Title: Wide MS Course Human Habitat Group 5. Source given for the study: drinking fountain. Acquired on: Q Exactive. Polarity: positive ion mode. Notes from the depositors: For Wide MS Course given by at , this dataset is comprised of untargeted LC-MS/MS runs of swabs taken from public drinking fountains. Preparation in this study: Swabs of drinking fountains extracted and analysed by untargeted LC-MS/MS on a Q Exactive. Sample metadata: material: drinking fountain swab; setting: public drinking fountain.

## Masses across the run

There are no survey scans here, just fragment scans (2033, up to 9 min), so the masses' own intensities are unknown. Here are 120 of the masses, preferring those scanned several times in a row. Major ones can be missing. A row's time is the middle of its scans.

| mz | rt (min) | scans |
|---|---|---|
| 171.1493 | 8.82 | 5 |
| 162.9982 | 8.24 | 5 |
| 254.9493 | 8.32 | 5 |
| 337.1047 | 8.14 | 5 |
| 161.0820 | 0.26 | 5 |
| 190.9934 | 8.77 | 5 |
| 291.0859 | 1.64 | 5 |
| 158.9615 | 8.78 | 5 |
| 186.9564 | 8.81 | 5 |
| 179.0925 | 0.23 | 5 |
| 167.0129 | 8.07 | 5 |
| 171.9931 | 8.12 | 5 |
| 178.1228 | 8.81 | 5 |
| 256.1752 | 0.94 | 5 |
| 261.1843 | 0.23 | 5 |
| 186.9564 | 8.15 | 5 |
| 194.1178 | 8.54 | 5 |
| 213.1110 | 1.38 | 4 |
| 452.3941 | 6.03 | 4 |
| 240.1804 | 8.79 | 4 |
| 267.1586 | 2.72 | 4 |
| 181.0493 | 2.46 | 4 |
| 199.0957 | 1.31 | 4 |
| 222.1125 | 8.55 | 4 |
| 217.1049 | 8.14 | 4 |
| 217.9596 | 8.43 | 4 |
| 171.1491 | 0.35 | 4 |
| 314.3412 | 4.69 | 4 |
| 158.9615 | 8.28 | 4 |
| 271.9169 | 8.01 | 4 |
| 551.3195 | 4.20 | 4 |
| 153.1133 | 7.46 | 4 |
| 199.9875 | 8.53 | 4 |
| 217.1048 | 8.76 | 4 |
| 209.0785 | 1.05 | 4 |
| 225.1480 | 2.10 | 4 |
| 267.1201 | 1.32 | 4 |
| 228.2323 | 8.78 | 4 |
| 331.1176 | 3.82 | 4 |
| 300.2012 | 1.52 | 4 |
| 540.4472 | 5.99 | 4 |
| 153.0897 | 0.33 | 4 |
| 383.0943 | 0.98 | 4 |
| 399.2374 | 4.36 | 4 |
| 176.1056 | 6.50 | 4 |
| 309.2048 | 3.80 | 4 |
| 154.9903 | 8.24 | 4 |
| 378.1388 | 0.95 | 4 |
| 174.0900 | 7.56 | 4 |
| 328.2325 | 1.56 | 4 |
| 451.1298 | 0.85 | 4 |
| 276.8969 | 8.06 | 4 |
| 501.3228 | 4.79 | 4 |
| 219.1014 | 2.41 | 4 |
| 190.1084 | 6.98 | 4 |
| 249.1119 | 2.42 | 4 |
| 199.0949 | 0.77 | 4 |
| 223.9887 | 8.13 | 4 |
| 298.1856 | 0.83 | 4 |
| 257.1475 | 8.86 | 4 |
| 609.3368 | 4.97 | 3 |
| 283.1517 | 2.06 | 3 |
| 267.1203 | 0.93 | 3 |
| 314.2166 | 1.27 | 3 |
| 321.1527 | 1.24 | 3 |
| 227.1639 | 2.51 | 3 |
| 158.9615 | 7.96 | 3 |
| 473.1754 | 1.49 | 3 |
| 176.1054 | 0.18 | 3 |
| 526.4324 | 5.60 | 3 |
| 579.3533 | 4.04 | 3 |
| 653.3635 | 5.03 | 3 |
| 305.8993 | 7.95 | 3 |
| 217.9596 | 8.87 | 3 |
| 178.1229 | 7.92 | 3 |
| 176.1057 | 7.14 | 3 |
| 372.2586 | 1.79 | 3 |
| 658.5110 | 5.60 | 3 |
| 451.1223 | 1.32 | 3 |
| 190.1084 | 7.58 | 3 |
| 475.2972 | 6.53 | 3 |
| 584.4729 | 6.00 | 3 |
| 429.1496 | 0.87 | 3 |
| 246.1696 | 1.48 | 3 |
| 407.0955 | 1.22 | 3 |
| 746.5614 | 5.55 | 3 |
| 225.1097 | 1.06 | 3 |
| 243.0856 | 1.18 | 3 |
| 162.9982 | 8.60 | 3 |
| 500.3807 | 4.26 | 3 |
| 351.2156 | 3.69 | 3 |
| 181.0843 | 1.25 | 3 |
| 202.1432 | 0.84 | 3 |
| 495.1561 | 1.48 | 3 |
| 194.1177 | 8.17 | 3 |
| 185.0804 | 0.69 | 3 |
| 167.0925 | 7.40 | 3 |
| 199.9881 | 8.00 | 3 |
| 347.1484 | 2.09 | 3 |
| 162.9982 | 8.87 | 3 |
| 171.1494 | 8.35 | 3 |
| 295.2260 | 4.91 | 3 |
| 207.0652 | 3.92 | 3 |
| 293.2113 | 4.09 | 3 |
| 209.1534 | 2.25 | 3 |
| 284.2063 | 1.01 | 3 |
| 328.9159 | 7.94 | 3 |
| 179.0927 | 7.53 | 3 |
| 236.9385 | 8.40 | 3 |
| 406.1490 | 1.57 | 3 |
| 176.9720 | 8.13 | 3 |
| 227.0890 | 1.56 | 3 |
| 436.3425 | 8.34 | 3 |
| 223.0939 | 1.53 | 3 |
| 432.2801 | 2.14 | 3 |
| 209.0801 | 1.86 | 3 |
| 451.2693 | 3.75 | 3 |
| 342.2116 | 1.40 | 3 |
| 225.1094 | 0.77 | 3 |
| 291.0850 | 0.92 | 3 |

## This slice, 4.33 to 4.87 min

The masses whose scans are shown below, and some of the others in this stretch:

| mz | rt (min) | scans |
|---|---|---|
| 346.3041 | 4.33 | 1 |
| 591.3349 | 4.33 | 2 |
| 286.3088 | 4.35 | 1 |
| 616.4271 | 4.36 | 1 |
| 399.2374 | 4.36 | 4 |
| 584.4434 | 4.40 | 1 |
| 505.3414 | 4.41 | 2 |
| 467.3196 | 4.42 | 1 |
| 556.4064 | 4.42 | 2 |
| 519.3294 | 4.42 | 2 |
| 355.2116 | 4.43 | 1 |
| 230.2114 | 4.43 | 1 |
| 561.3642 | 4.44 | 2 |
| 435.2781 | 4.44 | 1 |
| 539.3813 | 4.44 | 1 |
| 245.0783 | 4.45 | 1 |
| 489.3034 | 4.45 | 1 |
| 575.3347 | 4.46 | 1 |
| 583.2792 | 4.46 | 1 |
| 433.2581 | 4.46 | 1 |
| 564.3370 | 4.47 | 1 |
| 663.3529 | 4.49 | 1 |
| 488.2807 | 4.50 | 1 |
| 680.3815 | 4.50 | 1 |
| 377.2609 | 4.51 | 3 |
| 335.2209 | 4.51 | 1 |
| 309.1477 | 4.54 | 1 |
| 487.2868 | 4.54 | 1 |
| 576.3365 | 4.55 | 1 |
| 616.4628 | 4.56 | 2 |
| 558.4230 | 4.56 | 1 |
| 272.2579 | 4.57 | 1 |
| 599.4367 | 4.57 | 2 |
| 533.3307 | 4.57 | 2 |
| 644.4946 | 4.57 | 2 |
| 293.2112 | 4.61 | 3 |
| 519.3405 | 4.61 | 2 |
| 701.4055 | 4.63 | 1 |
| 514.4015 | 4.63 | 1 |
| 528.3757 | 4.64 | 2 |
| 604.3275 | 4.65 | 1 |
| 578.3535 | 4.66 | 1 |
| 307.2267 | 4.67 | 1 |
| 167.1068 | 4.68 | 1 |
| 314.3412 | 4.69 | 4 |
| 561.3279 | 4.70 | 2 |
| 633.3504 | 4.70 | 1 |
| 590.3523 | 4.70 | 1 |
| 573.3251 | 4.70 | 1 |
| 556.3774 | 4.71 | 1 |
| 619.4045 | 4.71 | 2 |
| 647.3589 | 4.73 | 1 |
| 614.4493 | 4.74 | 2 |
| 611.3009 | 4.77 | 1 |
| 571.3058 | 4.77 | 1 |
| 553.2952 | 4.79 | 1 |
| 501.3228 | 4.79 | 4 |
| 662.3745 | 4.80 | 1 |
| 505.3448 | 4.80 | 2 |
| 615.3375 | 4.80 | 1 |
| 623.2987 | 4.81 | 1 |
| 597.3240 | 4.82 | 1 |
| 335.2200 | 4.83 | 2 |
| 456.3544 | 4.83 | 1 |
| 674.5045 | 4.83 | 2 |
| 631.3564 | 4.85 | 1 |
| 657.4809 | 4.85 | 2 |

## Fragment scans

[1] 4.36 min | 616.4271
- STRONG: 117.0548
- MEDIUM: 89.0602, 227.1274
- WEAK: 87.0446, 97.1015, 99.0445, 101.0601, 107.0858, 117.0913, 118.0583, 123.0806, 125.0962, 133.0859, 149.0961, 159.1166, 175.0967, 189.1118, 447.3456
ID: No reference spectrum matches. Candidate ion formulas, none certain: C29H62NO12+ 0.13. Fragments with one fitting formula: 159.1166 C12H15+, 125.0962 C8H13O+, 117.0913 C6H13O2+, 117.0548 C5H9O3+, 107.0858 C8H11+, 89.0602 C4H9O2+. Possible markers: 89.0602 (polyethylene glycol unit).

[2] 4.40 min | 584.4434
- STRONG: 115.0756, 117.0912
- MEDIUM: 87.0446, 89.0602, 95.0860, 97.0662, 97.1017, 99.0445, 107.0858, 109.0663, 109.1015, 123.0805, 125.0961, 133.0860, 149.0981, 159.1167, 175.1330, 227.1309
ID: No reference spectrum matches. Formula: undetermined. Fragments with one fitting formula: 159.1167 C12H15+, 125.0961 C8H13O+, 123.0805 C8H11O+, 117.0912 C6H13O2+, 115.0756 C6H11O2+, 109.1015 C8H13+, 107.0858 C8H11+, 99.0445 C5H7O2+, 97.1017 C7H13+, 95.0860 C7H11+, 89.0602 C4H9O2+, 87.0446 C4H7O2+. Possible markers: 89.0602 (polyethylene glycol unit).

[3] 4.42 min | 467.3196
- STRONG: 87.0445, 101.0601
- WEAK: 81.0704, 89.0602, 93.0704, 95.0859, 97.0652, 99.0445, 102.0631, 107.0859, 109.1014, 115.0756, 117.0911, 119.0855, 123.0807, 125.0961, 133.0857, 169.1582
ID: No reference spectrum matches. Candidate ion formulas, none certain: C23H47O9+ 0.40. Fragments with one fitting formula: 125.0961 C8H13O+, 117.0911 C6H13O2+, 115.0756 C6H11O2+, 107.0859 C8H11+, 101.0601 C5H9O2+, 99.0445 C5H7O2+, 95.0859 C7H11+, 89.0602 C4H9O2+, 87.0445 C4H7O2+.

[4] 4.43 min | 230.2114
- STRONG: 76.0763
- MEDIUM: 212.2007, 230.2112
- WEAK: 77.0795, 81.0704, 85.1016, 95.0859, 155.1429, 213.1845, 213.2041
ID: [M+H]+ of C13H27NO2; best candidate, uncertain: N-(2-hydroxypropyl)decanamide, CCCCCCCCCC(=O)NCC(C)O. Likely class: Fatty Acyls.
Candidates for C13H27NO2 [M+H]+, with the chance of each:
N-(2-hydroxypropyl)decanamide, CCCCCCCCCC(=O)NCC(C)O: 0.52
something else: 0.48
Peak formulas, by exact mass:
m/z 76.0763 C3H10NO+
m/z 81.0704 C6H9+
m/z 85.1016 C6H13+
m/z 95.0859 C7H11+
m/z 155.1429 C10H19O+ (C3H9NO lost)
m/z 212.2007 C13H26NO+ (H2O lost)
m/z 213.1845 C13H25O2+ (NH3 lost)
m/z 230.2112 C13H28NO2+ precursor

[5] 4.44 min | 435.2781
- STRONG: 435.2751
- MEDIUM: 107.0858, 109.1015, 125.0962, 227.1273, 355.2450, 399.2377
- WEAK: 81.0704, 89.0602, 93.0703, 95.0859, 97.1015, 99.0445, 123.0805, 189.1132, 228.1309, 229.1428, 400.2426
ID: Best ion formula, uncertain: C21H40NO8+. What was isolated is the M+1 isotope of that ion.

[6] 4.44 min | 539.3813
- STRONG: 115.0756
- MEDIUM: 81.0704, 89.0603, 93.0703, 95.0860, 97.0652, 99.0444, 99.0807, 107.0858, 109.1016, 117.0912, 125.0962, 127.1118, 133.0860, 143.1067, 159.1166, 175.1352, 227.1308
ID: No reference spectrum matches. Candidate ion formulas, none certain: C26H56N2O7P+ 0.46. Fragments with one fitting formula: 159.1166 C12H15+, 143.1067 C8H15O2+, 127.1118 C8H15O+, 125.0962 C8H13O+, 117.0912 C6H13O2+, 115.0756 C6H11O2+, 109.1016 C8H13+, 107.0858 C8H11+, 99.0807 C6H11O+, 99.0444 C5H7O2+, 97.0652 C6H9O+, 95.0860 C7H11+, 93.0703 C7H9+, 89.0603 C4H9O2+, 81.0704 C6H9+. Possible markers: 89.0603 (polyethylene glycol unit).

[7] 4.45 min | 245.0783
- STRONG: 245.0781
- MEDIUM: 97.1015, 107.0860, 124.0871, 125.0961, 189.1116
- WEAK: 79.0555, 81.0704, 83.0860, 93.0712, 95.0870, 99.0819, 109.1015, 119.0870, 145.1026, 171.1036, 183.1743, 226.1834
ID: The ion is C12H14NaO4+. Another ion of the same compound would help confirm this.

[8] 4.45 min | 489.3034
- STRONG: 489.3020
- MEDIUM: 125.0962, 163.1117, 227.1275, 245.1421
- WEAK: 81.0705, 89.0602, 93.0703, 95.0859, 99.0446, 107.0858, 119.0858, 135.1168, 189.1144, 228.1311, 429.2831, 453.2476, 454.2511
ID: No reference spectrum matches. Formula: undetermined. Precursor loses C2H4O2 to 429.2831. Fragments with one fitting formula: 163.1117 C11H15O+, 135.1168 C10H15+, 125.0962 C8H13O+, 119.0858 C9H11+, 107.0858 C8H11+, 99.0446 C5H7O2+, 95.0859 C7H11+, 93.0703 C7H9+, 89.0602 C4H9O2+, 81.0705 C6H9+. Possible markers: 89.0602 (polyethylene glycol unit).

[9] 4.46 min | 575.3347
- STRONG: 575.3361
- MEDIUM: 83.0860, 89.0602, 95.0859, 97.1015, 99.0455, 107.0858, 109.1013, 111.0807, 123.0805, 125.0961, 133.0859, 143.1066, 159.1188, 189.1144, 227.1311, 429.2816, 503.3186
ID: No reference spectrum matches. Formula: undetermined. Fragments with one fitting formula: 143.1066 C8H15O2+, 125.0961 C8H13O+, 123.0805 C8H11O+, 111.0807 C7H11O+, 109.1013 C8H13+, 107.0858 C8H11+, 97.1015 C7H13+, 95.0859 C7H11+, 89.0602 C4H9O2+, 83.0860 C6H11+. Possible markers: 89.0602 (polyethylene glycol unit).

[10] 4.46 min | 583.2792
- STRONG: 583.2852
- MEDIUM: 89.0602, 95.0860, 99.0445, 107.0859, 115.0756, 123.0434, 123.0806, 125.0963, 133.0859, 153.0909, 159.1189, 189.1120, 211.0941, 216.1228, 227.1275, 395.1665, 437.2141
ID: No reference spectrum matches. Formula: undetermined. Fragments with one fitting formula: 125.0963 C8H13O+, 123.0806 C8H11O+, 115.0756 C6H11O2+, 107.0859 C8H11+, 99.0445 C5H7O2+, 95.0860 C7H11+, 89.0602 C4H9O2+. Possible markers: 89.0602 (polyethylene glycol unit).

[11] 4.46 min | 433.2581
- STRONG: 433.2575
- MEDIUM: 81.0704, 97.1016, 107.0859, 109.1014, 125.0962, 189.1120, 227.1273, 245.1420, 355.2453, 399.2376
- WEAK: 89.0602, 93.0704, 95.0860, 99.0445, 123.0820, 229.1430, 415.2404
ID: Best ion formula, uncertain: C25H37O6+. Another ion of the same compound would help confirm this.
Peak formulas, by exact mass:
m/z 81.0704 C6H9+
m/z 93.0704 C7H9+
m/z 95.0860 C7H11+
m/z 97.1016 C7H13+
m/z 99.0445 C5H7O2+
m/z 107.0859 C8H11+
m/z 109.1014 C8H13+
m/z 125.0962 C8H13O+
m/z 189.1120 C9H17O4+
m/z 227.1273 C12H19O4+
m/z 229.1430 C12H21O4+
m/z 433.2575 C25H37O6+ precursor

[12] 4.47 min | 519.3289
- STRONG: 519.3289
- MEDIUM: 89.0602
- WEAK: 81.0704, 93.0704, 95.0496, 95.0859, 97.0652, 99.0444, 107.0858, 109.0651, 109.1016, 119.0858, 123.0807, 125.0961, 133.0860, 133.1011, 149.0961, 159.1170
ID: Best ion formula, uncertain: C30H47O7+. A better scan would help confirm this.
Peak formulas, by exact mass:
m/z 81.0704 C6H9+
m/z 93.0704 C7H9+
m/z 95.0496 C6H7O+
m/z 95.0859 C7H11+
m/z 97.0652 C6H9O+
m/z 99.0444 C5H7O2+
m/z 107.0858 C8H11+
m/z 109.0651 C7H9O+
m/z 109.1016 C8H13+
m/z 119.0858 C9H11+
m/z 123.0807 C8H11O+
m/z 125.0961 C8H13O+
m/z 149.0961 C10H13O+
m/z 159.1170 C12H15+
m/z 519.3289 C30H47O7+ precursor

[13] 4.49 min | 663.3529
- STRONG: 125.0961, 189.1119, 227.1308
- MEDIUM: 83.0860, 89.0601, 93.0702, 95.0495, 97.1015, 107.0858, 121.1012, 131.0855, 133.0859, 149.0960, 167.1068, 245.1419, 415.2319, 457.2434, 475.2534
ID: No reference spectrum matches. Formula: undetermined. Fragments with one fitting formula: 149.0960 C10H13O+, 131.0855 C10H11+, 125.0961 C8H13O+, 121.1012 C9H13+, 107.0858 C8H11+, 97.1015 C7H13+, 95.0495 C6H7O+, 93.0702 C7H9+, 89.0601 C4H9O2+, 83.0860 C6H11+. Possible markers: 89.0601 (polyethylene glycol unit).

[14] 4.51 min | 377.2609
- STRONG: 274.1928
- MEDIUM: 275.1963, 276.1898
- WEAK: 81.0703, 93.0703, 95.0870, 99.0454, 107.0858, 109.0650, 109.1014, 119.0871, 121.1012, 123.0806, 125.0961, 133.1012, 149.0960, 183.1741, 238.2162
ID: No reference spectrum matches. Formula: undetermined. Fragments with one fitting formula: 125.0961 C8H13O+, 109.1014 C8H13+, 107.0858 C8H11+, 93.0703 C7H9+.

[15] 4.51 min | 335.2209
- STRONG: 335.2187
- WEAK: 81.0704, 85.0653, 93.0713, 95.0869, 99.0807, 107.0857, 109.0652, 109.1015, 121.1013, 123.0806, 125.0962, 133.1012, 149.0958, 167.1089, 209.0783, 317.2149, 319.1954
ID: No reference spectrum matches. Formula: undetermined. Fragments with one fitting formula: 125.0962 C8H13O+, 123.0806 C8H11O+, 121.1013 C9H13+, 109.1015 C8H13+, 109.0652 C7H9O+, 107.0857 C8H11+, 99.0807 C6H11O+, 85.0653 C5H9O+, 81.0704 C6H9+.

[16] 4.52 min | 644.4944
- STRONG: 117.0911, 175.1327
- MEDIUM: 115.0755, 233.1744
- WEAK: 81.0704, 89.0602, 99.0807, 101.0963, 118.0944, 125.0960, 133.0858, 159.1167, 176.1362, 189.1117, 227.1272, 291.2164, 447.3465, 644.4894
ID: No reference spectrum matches. Formula: undetermined. Fragments with one fitting formula: 125.0960 C8H13O+, 117.0911 C6H13O2+, 115.0755 C6H11O2+, 101.0963 C6H13O+, 99.0807 C6H11O+, 89.0602 C4H9O2+.

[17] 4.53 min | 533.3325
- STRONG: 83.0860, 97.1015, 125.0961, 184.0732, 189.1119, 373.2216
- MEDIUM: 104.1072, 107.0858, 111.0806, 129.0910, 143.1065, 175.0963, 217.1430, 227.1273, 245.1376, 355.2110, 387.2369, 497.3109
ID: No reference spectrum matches. Candidate ion formulas, none certain: C28H45N4O6+ 0.14. Precursor loses 2 H2O to 497.3109. Fragments with one fitting formula: 143.1065 C8H15O2+, 129.0910 C7H13O2+, 125.0961 C8H13O+, 111.0806 C7H11O+, 107.0858 C8H11+, 104.1072 C5H14NO+, 97.1015 C7H13+, 83.0860 C6H11+. Possible markers: 104.1072 (choline).

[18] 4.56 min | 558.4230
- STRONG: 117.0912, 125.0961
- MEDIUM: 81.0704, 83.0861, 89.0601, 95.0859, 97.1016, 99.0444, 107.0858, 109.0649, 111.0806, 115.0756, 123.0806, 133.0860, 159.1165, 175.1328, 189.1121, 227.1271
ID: [M+NH4]+ of C27H56O10, probably PPG (9), CC(O)COC(C)COC(C)COC(C)COC(C)COC(C)COC(C)COC(C)COC(C)CO.
Candidates for C27H56O10 [M+NH4]+, with the chance of each:
PPG (9), CC(O)COC(C)COC(C)COC(C)COC(C)COC(C)COC(C)COC(C)COC(C)CO: 0.75
something else: 0.25
Peak formulas, by exact mass:
m/z 81.0704 C6H9+
m/z 83.0861 C6H11+
m/z 89.0601 C4H9O2+ from *COC(C)CO
m/z 95.0859 C7H11+
m/z 97.1016 C7H13+
m/z 99.0444 C5H7O2+
m/z 107.0858 C8H11+
m/z 109.0649 C7H9O+
m/z 111.0806 C7H11O+
m/z 115.0756 C6H11O2+
m/z 117.0912 C6H13O2+
m/z 123.0806 C8H11O+
m/z 125.0961 C8H13O+
m/z 159.1165 C12H15+
m/z 175.1328 C9H19O3+
m/z 189.1121 C9H17O4+
m/z 227.1271 C12H19O4+

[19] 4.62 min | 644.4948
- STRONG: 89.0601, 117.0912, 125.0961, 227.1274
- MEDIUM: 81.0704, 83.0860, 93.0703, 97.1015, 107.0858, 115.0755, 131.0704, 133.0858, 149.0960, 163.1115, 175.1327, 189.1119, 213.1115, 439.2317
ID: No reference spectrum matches. Formula: undetermined. Fragments with one fitting formula: 149.0960 C10H13O+, 131.0704 C6H11O3+, 125.0961 C8H13O+, 117.0912 C6H13O2+, 115.0755 C6H11O2+, 107.0858 C8H11+, 97.1015 C7H13+, 93.0703 C7H9+, 89.0601 C4H9O2+, 83.0860 C6H11+, 81.0704 C6H9+. Possible markers: 89.0601 (polyethylene glycol unit).

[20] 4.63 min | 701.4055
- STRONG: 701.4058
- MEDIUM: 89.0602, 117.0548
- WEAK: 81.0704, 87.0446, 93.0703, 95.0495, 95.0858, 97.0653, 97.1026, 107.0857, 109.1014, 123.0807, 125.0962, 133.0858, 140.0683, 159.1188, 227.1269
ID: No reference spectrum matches. Formula: undetermined. Fragments with one fitting formula: 125.0962 C8H13O+, 123.0807 C8H11O+, 117.0548 C5H9O3+, 109.1014 C8H13+, 107.0857 C8H11+, 97.0653 C6H9O+, 95.0858 C7H11+, 95.0495 C6H7O+, 93.0703 C7H9+, 89.0602 C4H9O2+, 87.0446 C4H7O2+, 81.0704 C6H9+. Possible markers: 89.0602 (polyethylene glycol unit).

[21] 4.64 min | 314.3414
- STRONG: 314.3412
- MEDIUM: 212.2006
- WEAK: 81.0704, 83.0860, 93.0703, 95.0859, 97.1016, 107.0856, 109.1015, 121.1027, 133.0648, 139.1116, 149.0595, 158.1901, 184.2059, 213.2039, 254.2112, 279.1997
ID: Best ion formula, uncertain: C20H44NO+. The call may need more than this one scan.

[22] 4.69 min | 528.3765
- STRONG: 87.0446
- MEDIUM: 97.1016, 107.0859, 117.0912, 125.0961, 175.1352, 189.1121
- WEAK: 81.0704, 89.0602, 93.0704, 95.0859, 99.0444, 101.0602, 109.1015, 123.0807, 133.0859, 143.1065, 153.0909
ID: Ion C25H54NO10+, likely [M+NH4]+ of C25H50O10; structure open. A better scan would help confirm this.
Peak formulas, by exact mass:
m/z 81.0704 C6H9+
m/z 87.0446 C4H7O2+
m/z 89.0602 C4H9O2+
m/z 93.0704 C7H9+
m/z 95.0859 C7H11+
m/z 97.1016 C7H13+
m/z 99.0444 C5H7O2+
m/z 101.0602 C5H9O2+
m/z 107.0859 C8H11+
m/z 109.1015 C8H13+
m/z 117.0912 C6H13O2+
m/z 123.0807 C8H11O+
m/z 125.0961 C8H13O+
m/z 143.1065 C8H15O2+
m/z 153.0909 C9H13O2+
m/z 175.1352 C12H17N+•
m/z 189.1121 C9H17O4+

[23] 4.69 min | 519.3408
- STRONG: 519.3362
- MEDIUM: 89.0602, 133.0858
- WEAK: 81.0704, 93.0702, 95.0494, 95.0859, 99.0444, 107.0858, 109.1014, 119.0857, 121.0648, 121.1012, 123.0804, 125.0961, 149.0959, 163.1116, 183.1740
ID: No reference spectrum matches. Candidate ion formulas, none certain: C29H47N2O6+ 0.15. Fragments with one fitting formula: 163.1116 C11H15O+, 149.0959 C10H13O+, 125.0961 C8H13O+, 123.0804 C8H11O+, 121.1012 C9H13+, 121.0648 C8H9O+, 119.0857 C9H11+, 109.1014 C8H13+, 107.0858 C8H11+, 99.0444 C5H7O2+, 95.0859 C7H11+, 95.0494 C6H7O+, 93.0702 C7H9+, 89.0602 C4H9O2+, 81.0704 C6H9+. Possible markers: 89.0602 (polyethylene glycol unit).

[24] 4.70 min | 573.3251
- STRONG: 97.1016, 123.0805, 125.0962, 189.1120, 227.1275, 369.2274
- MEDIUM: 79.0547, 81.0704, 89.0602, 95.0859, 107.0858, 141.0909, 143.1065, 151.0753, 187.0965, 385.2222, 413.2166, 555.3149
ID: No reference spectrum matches. Candidate ion formulas, none certain: C29H49O11+ 0.79. Assuming C29H49O11+: fragments: 555.3149 C29H47O10+, 413.2166 C21H33O8+, 385.2222 C20H33O7+, 369.2274 C20H33O6+, 227.1275 C12H19O4+, 189.1120 C9H17O4+, 187.0965 C9H15O4+, 151.0753 C9H11O2+, 143.1065 C8H15O2+, 141.0909 C8H13O2+, 125.0962 C8H13O+, 123.0805 C8H11O+, 107.0858 C8H11+, 97.1016 C7H13+, 95.0859 C7H11+, 89.0602 C4H9O2+, 81.0704 C6H9+, 79.0547 C6H7+. Precursor loses H2O to 555.3149.

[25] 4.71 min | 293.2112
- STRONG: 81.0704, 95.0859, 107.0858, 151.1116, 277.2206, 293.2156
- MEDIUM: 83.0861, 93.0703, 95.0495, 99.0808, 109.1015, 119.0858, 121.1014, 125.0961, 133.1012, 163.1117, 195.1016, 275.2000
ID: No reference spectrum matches. Formula: undetermined. Precursor loses H2O to 275.2000. Fragments with one fitting formula: 163.1117 C11H15O+, 151.1116 C10H15O+, 125.0961 C8H13O+, 121.1014 C9H13+, 119.0858 C9H11+, 109.1015 C8H13+, 107.0858 C8H11+, 99.0808 C6H11O+, 95.0859 C7H11+, 95.0495 C6H7O+, 93.0703 C7H9+, 83.0861 C6H11+, 81.0704 C6H9+.

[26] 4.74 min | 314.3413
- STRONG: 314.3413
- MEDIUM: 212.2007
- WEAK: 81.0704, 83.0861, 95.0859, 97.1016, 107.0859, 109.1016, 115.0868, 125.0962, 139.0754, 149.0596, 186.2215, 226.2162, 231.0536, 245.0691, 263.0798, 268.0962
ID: The ion is C20H44NO+. A better scan would help confirm this.

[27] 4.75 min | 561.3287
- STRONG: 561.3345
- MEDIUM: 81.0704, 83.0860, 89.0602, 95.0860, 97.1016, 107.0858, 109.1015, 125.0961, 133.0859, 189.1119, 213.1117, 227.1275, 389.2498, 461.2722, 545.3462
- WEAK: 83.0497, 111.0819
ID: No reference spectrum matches. Formula: undetermined. Fragments with one fitting formula: 125.0961 C8H13O+, 109.1015 C8H13+, 107.0858 C8H11+, 97.1016 C7H13+, 95.0860 C7H11+, 89.0602 C4H9O2+, 83.0860 C6H11+, 83.0497 C5H7O+, 81.0704 C6H9+. Possible markers: 89.0602 (polyethylene glycol unit).

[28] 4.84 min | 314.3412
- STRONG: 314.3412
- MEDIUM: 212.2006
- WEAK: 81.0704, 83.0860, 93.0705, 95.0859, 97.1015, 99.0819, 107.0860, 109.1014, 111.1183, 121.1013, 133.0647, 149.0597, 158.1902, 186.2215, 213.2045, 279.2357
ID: The ion is C20H44NO+. A better scan would help confirm this.
Peak formulas, by exact mass:
m/z 81.0704 C6H9+
m/z 83.0860 C6H11+
m/z 95.0859 C7H11+
m/z 97.1015 C7H13+
m/z 109.1014 C8H13+
m/z 158.1902 C10H24N+
m/z 186.2215 C12H28N+
m/z 314.3412 C20H44NO+ precursor

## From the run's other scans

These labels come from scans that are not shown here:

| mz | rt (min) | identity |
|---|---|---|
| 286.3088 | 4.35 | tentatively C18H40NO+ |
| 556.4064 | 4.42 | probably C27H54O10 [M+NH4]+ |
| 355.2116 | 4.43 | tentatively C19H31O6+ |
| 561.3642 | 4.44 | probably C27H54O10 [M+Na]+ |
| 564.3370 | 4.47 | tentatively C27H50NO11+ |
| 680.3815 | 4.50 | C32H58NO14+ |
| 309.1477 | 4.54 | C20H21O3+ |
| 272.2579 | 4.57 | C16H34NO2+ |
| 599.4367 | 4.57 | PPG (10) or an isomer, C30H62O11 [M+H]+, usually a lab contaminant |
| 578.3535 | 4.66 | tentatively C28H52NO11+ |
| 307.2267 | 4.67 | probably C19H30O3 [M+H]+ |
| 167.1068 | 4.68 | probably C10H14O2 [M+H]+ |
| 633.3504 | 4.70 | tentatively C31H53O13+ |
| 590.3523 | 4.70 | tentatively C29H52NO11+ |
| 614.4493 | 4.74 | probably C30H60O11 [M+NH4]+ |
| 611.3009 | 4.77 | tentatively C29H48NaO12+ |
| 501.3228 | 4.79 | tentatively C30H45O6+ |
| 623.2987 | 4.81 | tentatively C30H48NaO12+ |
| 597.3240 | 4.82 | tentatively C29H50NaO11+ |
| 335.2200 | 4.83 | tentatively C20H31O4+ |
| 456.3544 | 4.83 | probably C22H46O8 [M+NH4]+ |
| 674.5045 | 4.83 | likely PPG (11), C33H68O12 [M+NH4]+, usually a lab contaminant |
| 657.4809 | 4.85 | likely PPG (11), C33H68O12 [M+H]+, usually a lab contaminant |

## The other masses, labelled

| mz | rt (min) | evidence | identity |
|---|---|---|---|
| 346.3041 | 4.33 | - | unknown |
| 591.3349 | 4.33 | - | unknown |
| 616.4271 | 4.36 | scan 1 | unknown |
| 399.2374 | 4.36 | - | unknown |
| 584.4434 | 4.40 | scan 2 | unknown |
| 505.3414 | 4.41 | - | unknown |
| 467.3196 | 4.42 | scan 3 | unknown |
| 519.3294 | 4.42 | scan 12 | tentatively C30H47O7+ |
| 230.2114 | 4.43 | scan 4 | tentatively N-(2-hydroxypropyl)decanamide, C13H27NO2 [M+H]+ |
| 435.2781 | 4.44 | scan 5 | perhaps an isotope peak of C21H40NO8+ |
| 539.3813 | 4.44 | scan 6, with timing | probably [M+H]+ of the molecule that gives 556.4064 (C27H54O10) |
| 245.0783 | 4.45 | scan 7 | probably C12H14NaO4+ |
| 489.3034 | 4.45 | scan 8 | unknown |
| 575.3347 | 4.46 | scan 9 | unknown |
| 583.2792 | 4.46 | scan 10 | unknown |
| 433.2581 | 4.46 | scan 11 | tentatively C25H37O6+ |
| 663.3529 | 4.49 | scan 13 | unknown |
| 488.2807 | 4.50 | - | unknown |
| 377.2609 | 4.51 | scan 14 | unknown |
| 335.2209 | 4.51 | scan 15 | unknown |
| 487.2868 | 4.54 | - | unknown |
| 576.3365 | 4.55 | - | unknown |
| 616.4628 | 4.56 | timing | probably [M+NH4]+ of the molecule that gives 599.4367 (PPG (10) or an isomer), usually a lab contaminant |
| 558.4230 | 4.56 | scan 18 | likely PPG (9), C27H56O10 [M+NH4]+, usually a lab contaminant |
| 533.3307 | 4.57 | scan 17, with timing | probably [M+Na]+ of the molecule that gives 528.3757 (C25H50O10) |
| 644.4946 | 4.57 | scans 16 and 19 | unknown |
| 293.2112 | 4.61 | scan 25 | unknown |
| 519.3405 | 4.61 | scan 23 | unknown |
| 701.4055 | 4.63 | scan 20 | unknown |
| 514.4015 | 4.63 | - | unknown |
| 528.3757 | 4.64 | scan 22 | probably C25H50O10 [M+NH4]+ |
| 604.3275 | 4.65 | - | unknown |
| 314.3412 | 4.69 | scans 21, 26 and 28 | tentatively C20H44NO+ |
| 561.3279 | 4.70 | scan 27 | unknown |
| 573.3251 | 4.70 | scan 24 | unknown |
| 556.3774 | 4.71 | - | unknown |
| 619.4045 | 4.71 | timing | probably [M+Na]+ of the molecule that gives 614.4493 (C30H60O11) |
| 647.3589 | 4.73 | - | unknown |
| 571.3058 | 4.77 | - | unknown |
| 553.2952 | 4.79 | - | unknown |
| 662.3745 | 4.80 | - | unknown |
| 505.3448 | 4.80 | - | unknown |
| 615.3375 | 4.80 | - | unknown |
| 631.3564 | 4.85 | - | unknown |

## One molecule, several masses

- At 4.42 min, 2 masses probably come from one molecule, C27H54O10: 556.4064 [M+NH4]+ and 539.3813 [M+H]+.
- At 4.57 min, 2 masses probably come from one molecule, PPG (10) or an isomer (C30H62O11), usually a lab contaminant: 599.4367 [M+H]+ and 616.4628 [M+NH4]+.
- At 4.64 min, 2 masses probably come from one molecule, C25H50O10: 528.3757 [M+NH4]+ and 533.3307 [M+Na]+.
- At 4.74 min, 2 masses probably come from one molecule, C30H60O11: 614.4493 [M+NH4]+ and 619.4045 [M+Na]+.